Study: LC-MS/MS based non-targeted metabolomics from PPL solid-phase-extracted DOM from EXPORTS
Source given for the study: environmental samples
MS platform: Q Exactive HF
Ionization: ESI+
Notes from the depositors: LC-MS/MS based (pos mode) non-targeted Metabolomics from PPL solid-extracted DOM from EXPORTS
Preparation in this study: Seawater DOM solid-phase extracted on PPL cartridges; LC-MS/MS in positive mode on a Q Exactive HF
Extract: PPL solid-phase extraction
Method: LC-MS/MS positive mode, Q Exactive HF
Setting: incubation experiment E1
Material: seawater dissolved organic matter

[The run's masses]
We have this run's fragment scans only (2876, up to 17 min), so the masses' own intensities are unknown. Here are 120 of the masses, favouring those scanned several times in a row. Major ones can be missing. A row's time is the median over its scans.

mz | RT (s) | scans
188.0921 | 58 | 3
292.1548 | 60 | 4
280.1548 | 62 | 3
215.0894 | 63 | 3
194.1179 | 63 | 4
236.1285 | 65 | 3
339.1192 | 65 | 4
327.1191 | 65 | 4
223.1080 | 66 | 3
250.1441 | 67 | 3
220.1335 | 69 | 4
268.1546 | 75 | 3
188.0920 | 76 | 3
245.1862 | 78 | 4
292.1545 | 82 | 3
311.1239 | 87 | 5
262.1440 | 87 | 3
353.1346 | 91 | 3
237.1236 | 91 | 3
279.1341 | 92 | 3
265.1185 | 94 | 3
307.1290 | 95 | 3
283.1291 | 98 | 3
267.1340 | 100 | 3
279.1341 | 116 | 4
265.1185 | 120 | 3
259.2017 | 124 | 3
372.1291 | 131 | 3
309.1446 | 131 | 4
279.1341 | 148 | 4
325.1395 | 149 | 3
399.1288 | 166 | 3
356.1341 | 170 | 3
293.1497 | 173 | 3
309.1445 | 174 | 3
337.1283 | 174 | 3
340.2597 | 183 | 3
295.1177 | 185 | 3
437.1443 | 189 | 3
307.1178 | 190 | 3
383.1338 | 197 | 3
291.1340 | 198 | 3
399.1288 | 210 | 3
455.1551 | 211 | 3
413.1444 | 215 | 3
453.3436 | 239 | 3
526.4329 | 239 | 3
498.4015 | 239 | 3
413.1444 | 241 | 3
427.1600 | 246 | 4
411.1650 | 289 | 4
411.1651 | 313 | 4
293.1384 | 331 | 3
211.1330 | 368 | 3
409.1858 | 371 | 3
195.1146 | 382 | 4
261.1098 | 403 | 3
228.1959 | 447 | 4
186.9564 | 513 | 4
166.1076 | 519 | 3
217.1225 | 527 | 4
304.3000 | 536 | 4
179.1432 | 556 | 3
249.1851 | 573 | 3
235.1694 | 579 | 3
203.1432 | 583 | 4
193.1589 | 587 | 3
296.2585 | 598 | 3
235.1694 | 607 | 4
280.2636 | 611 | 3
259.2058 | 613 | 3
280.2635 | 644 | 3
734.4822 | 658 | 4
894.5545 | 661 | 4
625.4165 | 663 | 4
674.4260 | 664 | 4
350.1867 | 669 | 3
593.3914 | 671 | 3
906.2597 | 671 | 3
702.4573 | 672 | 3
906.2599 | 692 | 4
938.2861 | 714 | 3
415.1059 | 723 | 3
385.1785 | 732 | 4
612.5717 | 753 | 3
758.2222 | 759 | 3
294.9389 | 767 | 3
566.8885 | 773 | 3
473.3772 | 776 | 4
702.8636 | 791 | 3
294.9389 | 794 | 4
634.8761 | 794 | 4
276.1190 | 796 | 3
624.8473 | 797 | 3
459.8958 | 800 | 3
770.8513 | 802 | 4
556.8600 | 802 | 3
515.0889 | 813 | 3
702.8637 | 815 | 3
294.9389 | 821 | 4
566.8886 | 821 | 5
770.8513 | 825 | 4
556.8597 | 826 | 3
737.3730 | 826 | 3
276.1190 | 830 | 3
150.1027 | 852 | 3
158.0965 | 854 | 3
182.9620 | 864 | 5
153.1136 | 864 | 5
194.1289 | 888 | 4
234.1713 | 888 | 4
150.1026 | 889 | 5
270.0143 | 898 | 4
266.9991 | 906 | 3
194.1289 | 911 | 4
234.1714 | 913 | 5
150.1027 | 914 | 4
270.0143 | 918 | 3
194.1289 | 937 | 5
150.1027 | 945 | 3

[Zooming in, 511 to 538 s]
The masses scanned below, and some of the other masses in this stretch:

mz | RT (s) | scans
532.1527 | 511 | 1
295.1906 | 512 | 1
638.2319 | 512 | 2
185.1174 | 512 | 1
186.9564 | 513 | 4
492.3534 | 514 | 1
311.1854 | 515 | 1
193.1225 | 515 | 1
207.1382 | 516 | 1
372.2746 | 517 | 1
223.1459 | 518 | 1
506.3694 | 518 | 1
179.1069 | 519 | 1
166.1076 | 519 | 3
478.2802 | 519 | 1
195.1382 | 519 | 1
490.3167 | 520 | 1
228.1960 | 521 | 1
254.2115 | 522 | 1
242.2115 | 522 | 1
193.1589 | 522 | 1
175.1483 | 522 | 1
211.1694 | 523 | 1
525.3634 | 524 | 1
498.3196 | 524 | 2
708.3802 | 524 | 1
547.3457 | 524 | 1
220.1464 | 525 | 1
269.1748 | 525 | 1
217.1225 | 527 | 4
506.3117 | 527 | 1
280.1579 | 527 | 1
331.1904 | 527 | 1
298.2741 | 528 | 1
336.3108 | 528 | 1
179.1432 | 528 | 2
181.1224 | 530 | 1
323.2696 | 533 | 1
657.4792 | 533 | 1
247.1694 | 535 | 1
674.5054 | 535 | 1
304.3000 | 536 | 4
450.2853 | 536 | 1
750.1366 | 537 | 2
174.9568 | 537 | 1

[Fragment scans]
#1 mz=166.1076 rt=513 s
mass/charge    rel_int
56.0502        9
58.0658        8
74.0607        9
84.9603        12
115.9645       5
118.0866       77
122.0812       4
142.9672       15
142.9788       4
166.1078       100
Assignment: Ion formula C6H16NO4+; adduct and structure open.
Ranked candidates for C6H15NO4 [M+H]+: 2-hydroxy-N,N-bis(2-hydroxyethyl)ethanamine oxide, [O-][N+](CCO)(CCO)CCO: 48%; other: 52%
Peak formulas, by exact mass: 56.0502 = C3H6N+; 58.0658 = C3H8N+ loss of C3H8O4; 74.0607 = C3H8NO+ loss of C3H8O3; 118.0866 = C5H12NO2+ loss of CH4O2; 122.0812 = C4H12NO3+ loss of C2H4O; 166.1078 = C6H16NO4+ (precursor)

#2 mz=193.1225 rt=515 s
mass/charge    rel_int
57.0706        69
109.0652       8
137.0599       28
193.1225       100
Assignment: Likely formula C12H16O2 ([M+H]+, ion C12H17O2+). Class: Benzene and substituted derivatives.
Ranked candidates for C12H16O2 [M+H]+: 3-tert-butyl-4-methoxybenzaldehyde, COc1ccc(C=O)cc1C(C)(C)C: 10%; 5-tert-butyl-2-methoxybenzaldehyde, COc1ccc(C(C)(C)C)cc1C=O: 5%; other: 85%
Peak formulas, by exact mass: 57.0706 = C4H9+ loss of C8H8O2; 109.0652 = C7H9O+ loss of C5H8O; 137.0599 = C8H9O2+ loss of C4H8; 193.1225 = C12H17O2+ (precursor)

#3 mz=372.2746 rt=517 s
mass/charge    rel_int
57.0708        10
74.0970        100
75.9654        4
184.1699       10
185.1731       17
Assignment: Ion formula C20H38NO5+; adduct and structure open.
Peak formulas, by exact mass: 57.0708 = C4H9+; 74.0970 = C4H12N+; 184.1699 = C11H22NO+ loss of C9H16O4

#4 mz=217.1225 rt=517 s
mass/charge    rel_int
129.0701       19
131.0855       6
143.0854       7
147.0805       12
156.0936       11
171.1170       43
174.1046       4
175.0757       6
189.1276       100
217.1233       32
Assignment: Ion formula C14H17O2+; adduct and structure open.
Peak formulas, by exact mass: 129.0701 = C10H9+ loss of C4H8O2; 131.0855 = C10H11+ loss of C4H6O2; 143.0854 = C11H11+ loss of C3H6O2; 147.0805 = C10H11O+ loss of C4H6O; 156.0936 = C12H12+•; 171.1170 = C13H15+ loss of CH2O2; 175.0757 = C11H11O2+ loss of C3H6; 189.1276 = C13H17O+ loss of CO; 217.1233 = C14H17O2+ (precursor)

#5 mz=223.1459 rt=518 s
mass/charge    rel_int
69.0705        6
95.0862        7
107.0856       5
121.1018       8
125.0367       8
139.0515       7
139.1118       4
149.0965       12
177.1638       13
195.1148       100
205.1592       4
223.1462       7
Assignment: Likely formula C10H23O3P ([M+H]+, ion C10H24O3P+). Class: Organic phosphonic acids and derivatives.
Ranked candidates for C10H23O3P [M+H]+: ethoxy(octyl)phosphinic acid, CCCCCCCCP(=O)(O)OCC: 34%; other: 66%
Peak formulas, by exact mass: 69.0705 = C5H9+; 95.0862 = C7H11+; 107.0856 = C8H11+; 121.1018 = C9H13+; 125.0367 = C3H10O3P+ loss of C7H14; 139.0515 = C4H12O3P+ loss of C6H12; 195.1148 = C8H20O3P+ loss of C2H4; 223.1462 = C10H24O3P+ (precursor)

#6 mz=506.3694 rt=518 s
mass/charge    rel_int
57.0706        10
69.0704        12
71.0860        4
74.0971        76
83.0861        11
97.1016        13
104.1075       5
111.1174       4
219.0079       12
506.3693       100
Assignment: Ranked ion formulas (unconfirmed): C26H52NO8+ 0.79. Assuming C26H52NO8+: fragment formulas: 111.1174 C8H15+, 97.1016 C7H13+, 83.0861 C6H11+, 71.0860 C5H11+, 69.0704 C5H9+, 57.0706 C4H9+.

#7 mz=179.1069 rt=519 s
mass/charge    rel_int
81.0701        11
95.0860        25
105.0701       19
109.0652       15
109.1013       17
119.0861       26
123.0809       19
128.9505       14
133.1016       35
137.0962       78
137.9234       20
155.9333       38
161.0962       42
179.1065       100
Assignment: Likely formula C11H14O2 ([M+H]+, ion C11H15O2+).
Peak formulas, by exact mass: 81.0701 = C6H9+ loss of C5H6O2; 95.0860 = C7H11+ loss of C4H4O2; 105.0701 = C8H9+ loss of C3H6O2; 109.0652 = C7H9O+ loss of C4H6O; 109.1013 = C8H13+ loss of C3H2O2; 119.0861 = C9H11+ loss of C2H4O2; 123.0809 = C8H11O+ loss of C3H4O; 133.1016 = C10H13+ loss of CH2O2; 137.0962 = C9H13O+ loss of C2H2O; 161.0962 = C11H13O+ loss of H2O; 179.1065 = C11H15O2+ (precursor)

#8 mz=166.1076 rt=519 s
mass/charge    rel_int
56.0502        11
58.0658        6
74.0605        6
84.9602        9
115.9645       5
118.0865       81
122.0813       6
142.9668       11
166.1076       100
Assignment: Ion formula C6H16NO4+; adduct and structure open.
Ranked candidates for C6H15NO4 [M+H]+: 2-hydroxy-N,N-bis(2-hydroxyethyl)ethanamine oxide, [O-][N+](CCO)(CCO)CCO: 48%; other: 52%
Peak formulas, by exact mass: 56.0502 = C3H6N+; 58.0658 = C3H8N+ loss of C3H8O4; 74.0605 = C3H8NO+ loss of C3H8O3; 118.0865 = C5H12NO2+ loss of CH4O2; 122.0813 = C4H12NO3+ loss of C2H4O; 166.1076 = C6H16NO4+ (precursor)

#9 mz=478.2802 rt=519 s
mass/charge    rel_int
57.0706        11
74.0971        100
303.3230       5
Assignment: Small ions: 74.0971 C4H12N+. Ranked ion formulas (unconfirmed): C26H40NO7+ 0.31.

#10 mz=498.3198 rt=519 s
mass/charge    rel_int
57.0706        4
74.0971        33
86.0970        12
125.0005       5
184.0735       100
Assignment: Level 3: related to PC 16:0, with -C (-12.0000 Da). So [M+H]+ of C23H48NO8P. The formula is firmer than the structure.
Peak formulas, by exact mass: 74.0971 = C4H12N+; 86.0970 = C5H12N+; 125.0005 = C2H6O4P+; 184.0735 = C5H15NO4P+

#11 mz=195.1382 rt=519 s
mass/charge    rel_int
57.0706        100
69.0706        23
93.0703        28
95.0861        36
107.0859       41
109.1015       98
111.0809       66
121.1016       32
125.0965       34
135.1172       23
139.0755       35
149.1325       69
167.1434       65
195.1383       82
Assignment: Ion formula C12H19O2+; adduct and structure open.
Peak formulas, by exact mass: 57.0706 = C4H9+ loss of C8H10O2; 69.0706 = C5H9+ loss of C7H10O2; 93.0703 = C7H9+ loss of C5H10O2; 95.0861 = C7H11+ loss of C5H8O2; 107.0859 = C8H11+ loss of C4H8O2; 109.1015 = C8H13+ loss of C4H6O2; 111.0809 = C7H11O+ loss of C5H8O; 121.1016 = C9H13+ loss of C3H6O2; 125.0965 = C8H13O+ loss of C4H6O; 135.1172 = C10H15+ loss of C2H4O2; 139.0755 = C8H11O2+ loss of C4H8; 149.1325 = C11H17+ loss of CH2O2; 167.1434 = C11H19O+ loss of CO; 195.1383 = C12H19O2+ (precursor)

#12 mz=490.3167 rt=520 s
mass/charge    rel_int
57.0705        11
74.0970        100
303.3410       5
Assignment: Ion formula probably C28H44NO6+. A better scan would help confirm this.
Ranked candidates for C28H43NO6 [M+H]+: C=C1CCC2C(C)(COC(C)=O)C(OC(C)=O)CCC2(C)C1CC(NCCCC)C1=CCOC1=O: 11%; other: 89%
Peak formulas, by exact mass: 57.0705 = C4H9+; 74.0970 = C4H12N+

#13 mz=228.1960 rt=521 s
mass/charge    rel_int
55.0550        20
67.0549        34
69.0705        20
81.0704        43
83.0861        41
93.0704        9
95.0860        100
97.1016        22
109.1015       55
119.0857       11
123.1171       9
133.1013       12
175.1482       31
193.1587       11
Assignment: Ion formula C13H26NO2+; adduct and structure open. Class: Fatty Acyls.
Peak formulas, by exact mass: 55.0550 = C4H7+ loss of C9H19NO2; 67.0549 = C5H7+ loss of C8H19NO2; 69.0705 = C5H9+ loss of C8H17NO2; 81.0704 = C6H9+ loss of C7H17NO2; 83.0861 = C6H11+ loss of C7H15NO2; 93.0704 = C7H9+; 95.0860 = C7H11+ loss of C6H15NO2; 97.1016 = C7H13+ loss of C6H13NO2; 109.1015 = C8H13+ loss of C5H13NO2; 119.0857 = C9H11+; 123.1171 = C9H15+ loss of C4H11NO2; 133.1013 = C10H13+; 175.1482 = C13H19+ loss of 2 H2O + NH3; 193.1587 = C13H21O+ loss of H2O + NH3

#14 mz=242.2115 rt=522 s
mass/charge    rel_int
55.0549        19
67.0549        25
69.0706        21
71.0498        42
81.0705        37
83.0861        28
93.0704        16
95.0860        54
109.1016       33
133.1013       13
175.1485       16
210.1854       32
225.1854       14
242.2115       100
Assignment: Ion formula C14H28NO2+; adduct and structure open.
Peak formulas, by exact mass: 55.0549 = C4H7+ loss of C10H21NO2; 67.0549 = C5H7+ loss of C9H21NO2; 69.0706 = C5H9+ loss of C9H19NO2; 71.0498 = C4H7O+ loss of C10H21NO; 81.0705 = C6H9+ loss of C8H19NO2; 83.0861 = C6H11+ loss of C8H17NO2; 93.0704 = C7H9+; 95.0860 = C7H11+ loss of C7H17NO2; 109.1016 = C8H13+ loss of C6H15NO2; 133.1013 = C10H13+; 175.1485 = C13H19+; 210.1854 = C13H24NO+ loss of CH4O; 225.1854 = C14H25O2+ loss of NH3; 242.2115 = C14H28NO2+ (precursor)

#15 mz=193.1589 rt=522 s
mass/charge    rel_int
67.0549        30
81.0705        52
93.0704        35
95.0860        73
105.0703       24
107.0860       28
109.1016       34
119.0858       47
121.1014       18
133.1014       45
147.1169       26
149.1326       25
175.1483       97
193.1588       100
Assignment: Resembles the [M+H-2H2O]+ spectrum of 12-Hydroxy lauric acid (O=C(O)CCCCCCCCCCCO, m/z 181.1587); the precursor differs by +C. That gives C13H21O+.
Peak formulas, by exact mass: 67.0549 = C5H7+ loss of C8H14O; 81.0705 = C6H9+ loss of C7H12O; 93.0704 = C7H9+ loss of C6H12O; 95.0860 = C7H11+ loss of C6H10O; 105.0703 = C8H9+ loss of C5H12O; 107.0860 = C8H11+ loss of C5H10O; 109.1016 = C8H13+ loss of C5H8O; 119.0858 = C9H11+ loss of C4H10O; 121.1014 = C9H13+ loss of C4H8O; 133.1014 = C10H13+ loss of C3H8O; 147.1169 = C11H15+ loss of C2H6O; 149.1326 = C11H17+ loss of C2H4O; 175.1483 = C13H19+ loss of H2O; 193.1588 = C13H21O+ (precursor)

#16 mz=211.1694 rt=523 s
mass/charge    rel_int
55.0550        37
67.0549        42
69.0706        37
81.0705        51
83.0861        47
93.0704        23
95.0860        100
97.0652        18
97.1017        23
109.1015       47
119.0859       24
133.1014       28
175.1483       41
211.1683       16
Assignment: Likely the lipid FA 13:1;O (C13H24O3, [M+H-H2O]+).
Peak formulas, by exact mass: 55.0550 = C4H7+ loss of C9H16O2; 67.0549 = C5H7+ loss of C8H16O2; 69.0706 = C5H9+ loss of C8H14O2; 81.0705 = C6H9+ loss of C7H14O2; 83.0861 = C6H11+ loss of C7H12O2; 93.0704 = C7H9+ loss of C6H14O2; 95.0860 = C7H11+ loss of C6H12O2; 97.0652 = C6H9O+ loss of C7H14O; 97.1017 = C7H13+ loss of C6H10O2; 109.1015 = C8H13+ loss of C5H10O2; 133.1014 = C10H13+; 175.1483 = C13H19+ loss of 2 H2O; 211.1683 = C13H23O2+ (precursor)

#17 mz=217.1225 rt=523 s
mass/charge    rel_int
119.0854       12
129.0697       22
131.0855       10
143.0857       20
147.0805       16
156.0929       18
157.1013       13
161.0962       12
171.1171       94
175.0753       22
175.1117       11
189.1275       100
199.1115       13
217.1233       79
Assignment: Ion formula C14H17O2+; adduct and structure open.
Peak formulas, by exact mass: 119.0854 = C9H11+ loss of C5H6O2; 129.0697 = C10H9+ loss of C4H8O2; 131.0855 = C10H11+ loss of C4H6O2; 143.0857 = C11H11+ loss of C3H6O2; 147.0805 = C10H11O+ loss of C4H6O; 156.0929 = C12H12+•; 157.1013 = C12H13+ loss of C2H4O2; 161.0962 = C11H13O+ loss of C3H4O; 171.1171 = C13H15+ loss of CH2O2; 175.0753 = C11H11O2+ loss of C3H6; 175.1117 = C12H15O+ loss of C2H2O; 189.1275 = C13H17O+ loss of CO; 199.1115 = C14H15O+ loss of H2O; 217.1233 = C14H17O2+ (precursor)

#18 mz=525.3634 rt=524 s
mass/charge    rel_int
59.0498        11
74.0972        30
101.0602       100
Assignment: Likely formula C26H52O10 ([M+H]+, ion C26H53O10+). A better scan would help confirm this.
Ranked candidates for C26H52O10 [M+H]+: CC(=O)OCC(C)OCC(C)OCC(C)OCC(C)OCC(C)OCC(C)OCC(C)OCC(C)O (in silico): 9%; CC(=O)OC(C)COC(C)COC(C)COC(C)COC(C)COC(C)COC(C)COC(C)CO (in silico): 5%; CC(=O)OCCCOCCCOCCCOCCCOCCCOCCCOCCCOCCCO: 4%; other: 82%
Peak formulas, by exact mass: 59.0498 = C3H7O+; 101.0602 = C5H9O2+

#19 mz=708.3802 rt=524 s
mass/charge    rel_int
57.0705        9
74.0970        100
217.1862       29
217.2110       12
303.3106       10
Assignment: Small ions: 74.0970 C4H12N+, 57.0705 C4H9+.

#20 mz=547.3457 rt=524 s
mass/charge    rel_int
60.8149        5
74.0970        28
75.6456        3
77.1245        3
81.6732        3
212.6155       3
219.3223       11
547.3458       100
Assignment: Appears at about the same time as scan 18, and together they fit one molecule, C26H52O10, as [M+H]+ there and [M+Na]+ here. The ion is then C26H52NaO10+.

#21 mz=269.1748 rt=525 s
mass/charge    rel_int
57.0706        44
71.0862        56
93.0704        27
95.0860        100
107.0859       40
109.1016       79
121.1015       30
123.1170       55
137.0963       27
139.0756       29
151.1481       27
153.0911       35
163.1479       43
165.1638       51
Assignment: Ion formula C15H25O4+; adduct and structure open.
Peak formulas, by exact mass: 57.0706 = C4H9+; 71.0862 = C5H11+ loss of C10H14O4; 93.0704 = C7H9+ loss of C8H16O4; 95.0860 = C7H11+ loss of C8H14O4; 107.0859 = C8H11+ loss of C7H14O4; 109.1016 = C8H13+ loss of C7H12O4; 121.1015 = C9H13+ loss of C6H12O4; 123.1170 = C9H15+ loss of C6H10O4; 137.0963 = C9H13O+ loss of C6H12O3; 139.0756 = C8H11O2+ loss of C7H14O2; 151.1481 = C11H19+ loss of C4H6O4; 153.0911 = C9H13O2+ loss of C6H12O2; 163.1479 = C12H19+ loss of C3H6O4; 165.1638 = C12H21+ loss of C3H4O4

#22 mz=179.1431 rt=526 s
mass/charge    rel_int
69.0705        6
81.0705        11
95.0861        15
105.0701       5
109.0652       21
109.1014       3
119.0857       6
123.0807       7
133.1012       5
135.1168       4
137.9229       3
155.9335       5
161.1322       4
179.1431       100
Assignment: Ion formula C12H19O+; adduct and structure open.
Peak formulas, by exact mass: 69.0705 = C5H9+ loss of C7H10O; 81.0705 = C6H9+ loss of C6H10O; 95.0861 = C7H11+ loss of C5H8O; 105.0701 = C8H9+ loss of C4H10O; 109.0652 = C7H9O+ loss of C5H10; 109.1014 = C8H13+ loss of C4H6O; 119.0857 = C9H11+ loss of C3H8O; 123.0807 = C8H11O+ loss of C4H8; 133.1012 = C10H13+ loss of C2H6O; 135.1168 = C10H15+ loss of C2H4O; 161.1322 = C12H17+ loss of H2O; 179.1431 = C12H19O+ (precursor)

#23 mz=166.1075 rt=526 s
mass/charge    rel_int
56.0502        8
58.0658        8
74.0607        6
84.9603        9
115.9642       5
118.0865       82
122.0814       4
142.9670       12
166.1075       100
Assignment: Ion formula C6H16NO4+; adduct and structure open.
Ranked candidates for C6H15NO4 [M+H]+: 2-hydroxy-N,N-bis(2-hydroxyethyl)ethanamine oxide, [O-][N+](CCO)(CCO)CCO: 48%; other: 52%
Peak formulas, by exact mass: 56.0502 = C3H6N+; 58.0658 = C3H8N+ loss of C3H8O4; 74.0607 = C3H8NO+ loss of C3H8O3; 118.0865 = C5H12NO2+ loss of CH4O2; 122.0814 = C4H12NO3+ loss of C2H4O; 166.1075 = C6H16NO4+ (precursor)

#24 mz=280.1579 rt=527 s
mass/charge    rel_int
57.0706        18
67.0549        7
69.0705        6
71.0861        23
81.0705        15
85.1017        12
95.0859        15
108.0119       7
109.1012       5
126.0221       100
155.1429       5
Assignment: Likely formula C12H25NO4S ([M+H]+, ion C12H26NO4S+). Class: Fatty Acyls.
Peak formulas, by exact mass: 57.0706 = C4H9+; 67.0549 = C5H7+; 69.0705 = C5H9+; 71.0861 = C5H11+; 81.0705 = C6H9+; 85.1017 = C6H13+ loss of C6H13NO4S; 95.0859 = C7H11+; 108.0119 = C2H6NO2S+ loss of C10H20O2; 109.1012 = C8H13+; 126.0221 = C2H8NO3S+ loss of C10H18O; 155.1429 = C10H19O+ loss of C2H7NO3S

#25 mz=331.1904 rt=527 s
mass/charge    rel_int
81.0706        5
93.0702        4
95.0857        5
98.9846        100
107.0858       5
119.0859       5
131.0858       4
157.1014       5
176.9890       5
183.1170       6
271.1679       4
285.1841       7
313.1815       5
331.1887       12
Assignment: Ion formula C20H27O4+; adduct and structure open. Some main peaks are unassigned, so the spectrum may be mixed.

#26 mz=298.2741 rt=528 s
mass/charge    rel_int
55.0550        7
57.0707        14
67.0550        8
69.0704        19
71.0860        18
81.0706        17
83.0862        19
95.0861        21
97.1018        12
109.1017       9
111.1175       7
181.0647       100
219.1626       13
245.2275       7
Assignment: Ion formula C18H36NO2+; adduct and structure open. Class: Fatty Acyls.
Peak formulas, by exact mass: 55.0550 = C4H7+; 57.0707 = C4H9+; 67.0550 = C5H7+; 69.0704 = C5H9+; 71.0860 = C5H11+; 81.0706 = C6H9+; 83.0862 = C6H11+; 95.0861 = C7H11+; 97.1018 = C7H13+; 109.1017 = C8H13+ loss of C10H23NO2; 111.1175 = C8H15+ loss of C10H21NO2; 245.2275 = C18H29+ loss of 2 H2O + NH3

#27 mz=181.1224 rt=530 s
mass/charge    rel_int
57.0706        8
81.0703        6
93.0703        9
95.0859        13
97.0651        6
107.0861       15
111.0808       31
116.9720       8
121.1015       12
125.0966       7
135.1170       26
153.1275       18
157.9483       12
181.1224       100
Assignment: Likely formula C11H16O2 ([M+H]+, ion C11H17O2+).
Peak formulas, by exact mass: 57.0706 = C4H9+ loss of C7H8O2; 81.0703 = C6H9+ loss of C5H8O2; 93.0703 = C7H9+ loss of C4H8O2; 95.0859 = C7H11+ loss of C4H6O2; 97.0651 = C6H9O+ loss of C5H8O; 107.0861 = C8H11+ loss of C3H6O2; 111.0808 = C7H11O+ loss of C4H6O; 121.1015 = C9H13+ loss of C2H4O2; 125.0966 = C8H13O+ loss of C3H4O; 135.1170 = C10H15+ loss of CH2O2; 153.1275 = C10H17O+ loss of CO; 181.1224 = C11H17O2+ (precursor)

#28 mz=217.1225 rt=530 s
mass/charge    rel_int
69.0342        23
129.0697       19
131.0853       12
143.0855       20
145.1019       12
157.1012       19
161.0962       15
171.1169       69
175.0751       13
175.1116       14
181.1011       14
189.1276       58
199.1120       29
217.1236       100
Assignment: Ion formula C14H17O2+; adduct and structure open.
Peak formulas, by exact mass: 69.0342 = C4H5O+ loss of C10H12O; 129.0697 = C10H9+ loss of C4H8O2; 131.0853 = C10H11+ loss of C4H6O2; 143.0855 = C11H11+ loss of C3H6O2; 145.1019 = C11H13+ loss of C3H4O2; 157.1012 = C12H13+ loss of C2H4O2; 161.0962 = C11H13O+ loss of C3H4O; 171.1169 = C13H15+ loss of CH2O2; 175.0751 = C11H11O2+ loss of C3H6; 175.1116 = C12H15O+ loss of C2H2O; 181.1011 = C14H13+ loss of 2 H2O; 189.1276 = C13H17O+ loss of CO; 199.1120 = C14H15O+ loss of H2O; 217.1236 = C14H17O2+ (precursor)

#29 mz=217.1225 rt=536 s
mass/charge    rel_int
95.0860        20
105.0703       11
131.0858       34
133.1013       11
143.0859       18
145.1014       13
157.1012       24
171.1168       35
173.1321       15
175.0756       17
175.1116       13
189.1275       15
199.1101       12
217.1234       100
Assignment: Ion formula C14H17O2+; adduct and structure open.
Peak formulas, by exact mass: 95.0860 = C7H11+ loss of C7H6O2; 105.0703 = C8H9+ loss of C6H8O2; 131.0858 = C10H11+ loss of C4H6O2; 133.1013 = C10H13+ loss of C4H4O2; 143.0859 = C11H11+ loss of C3H6O2; 145.1014 = C11H13+ loss of C3H4O2; 157.1012 = C12H13+ loss of C2H4O2; 171.1168 = C13H15+ loss of CH2O2; 175.0756 = C11H11O2+ loss of C3H6; 175.1116 = C12H15O+ loss of C2H2O; 189.1275 = C13H17O+ loss of CO; 217.1234 = C14H17O2+ (precursor)

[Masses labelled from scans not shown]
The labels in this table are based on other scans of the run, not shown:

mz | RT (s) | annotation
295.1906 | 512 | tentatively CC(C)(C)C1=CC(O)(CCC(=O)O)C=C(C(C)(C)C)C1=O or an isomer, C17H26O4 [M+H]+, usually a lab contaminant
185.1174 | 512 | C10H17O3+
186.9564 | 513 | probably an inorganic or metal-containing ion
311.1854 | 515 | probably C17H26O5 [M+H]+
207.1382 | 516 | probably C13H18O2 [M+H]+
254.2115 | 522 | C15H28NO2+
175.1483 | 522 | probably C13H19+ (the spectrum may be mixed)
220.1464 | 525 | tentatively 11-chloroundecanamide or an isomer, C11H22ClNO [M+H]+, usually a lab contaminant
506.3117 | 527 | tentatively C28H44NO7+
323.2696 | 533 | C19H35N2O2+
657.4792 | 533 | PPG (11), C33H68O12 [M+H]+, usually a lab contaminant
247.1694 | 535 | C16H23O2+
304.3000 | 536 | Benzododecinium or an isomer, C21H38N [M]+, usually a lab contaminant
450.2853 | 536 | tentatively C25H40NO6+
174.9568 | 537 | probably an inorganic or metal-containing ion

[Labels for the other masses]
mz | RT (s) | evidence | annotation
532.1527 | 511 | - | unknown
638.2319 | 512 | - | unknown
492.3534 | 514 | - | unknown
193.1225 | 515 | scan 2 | probably C12H16O2 [M+H]+
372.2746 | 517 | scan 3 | C20H38NO5+
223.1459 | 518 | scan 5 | probably C10H23O3P [M+H]+
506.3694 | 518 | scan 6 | unknown
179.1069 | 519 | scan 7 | probably C11H14O2 [M+H]+
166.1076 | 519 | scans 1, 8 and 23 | C6H16NO4+
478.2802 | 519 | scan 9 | unknown
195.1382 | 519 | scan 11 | C12H19O2+
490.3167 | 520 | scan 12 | tentatively C28H44NO6+
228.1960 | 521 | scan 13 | C13H26NO2+
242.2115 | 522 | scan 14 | C14H28NO2+
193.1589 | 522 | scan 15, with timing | probably [M+H-2H2O]+ of the molecule that gives 211.1694 (likely FA 13:1;O)
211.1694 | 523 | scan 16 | likely FA 13:1;O, C13H24O3 [M+H-H2O]+
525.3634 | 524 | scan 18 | probably C26H52O10 [M+H]+
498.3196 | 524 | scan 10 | probably C23H48NO8P [M+H]+
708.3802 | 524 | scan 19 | unknown
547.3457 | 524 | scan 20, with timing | probably [M+Na]+ of the molecule that gives 525.3634 (C26H52O10)
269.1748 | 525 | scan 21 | C15H25O4+
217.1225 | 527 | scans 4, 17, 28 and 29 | C14H17O2+
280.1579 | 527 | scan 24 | probably C12H25NO4S [M+H]+
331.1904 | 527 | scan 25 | probably C20H27O4+ (the spectrum may be mixed)
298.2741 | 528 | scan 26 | C18H36NO2+
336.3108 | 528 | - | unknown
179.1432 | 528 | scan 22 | C12H19O+
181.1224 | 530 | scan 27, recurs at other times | probably C11H16O2 [M+H]+ (perhaps background, or a peak's tail)
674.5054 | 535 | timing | probably [M+NH4]+ of the molecule that gives 657.4792 (PPG (11)), usually a lab contaminant
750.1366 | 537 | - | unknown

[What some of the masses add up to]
- At 523 s, 2 masses probably come from one molecule, likely FA 13:1;O (C13H24O3): 211.1694 [M+H-H2O]+ and 193.1589 [M+H-2H2O]+.
- At 524 s, 2 masses probably come from one molecule, C26H52O10: 525.3634 [M+H]+ and 547.3457 [M+Na]+.
- At 533 s, 2 masses probably come from one molecule, PPG (11) (C33H68O12), usually a lab contaminant: 657.4792 [M+H]+ and 674.5054 [M+NH4]+.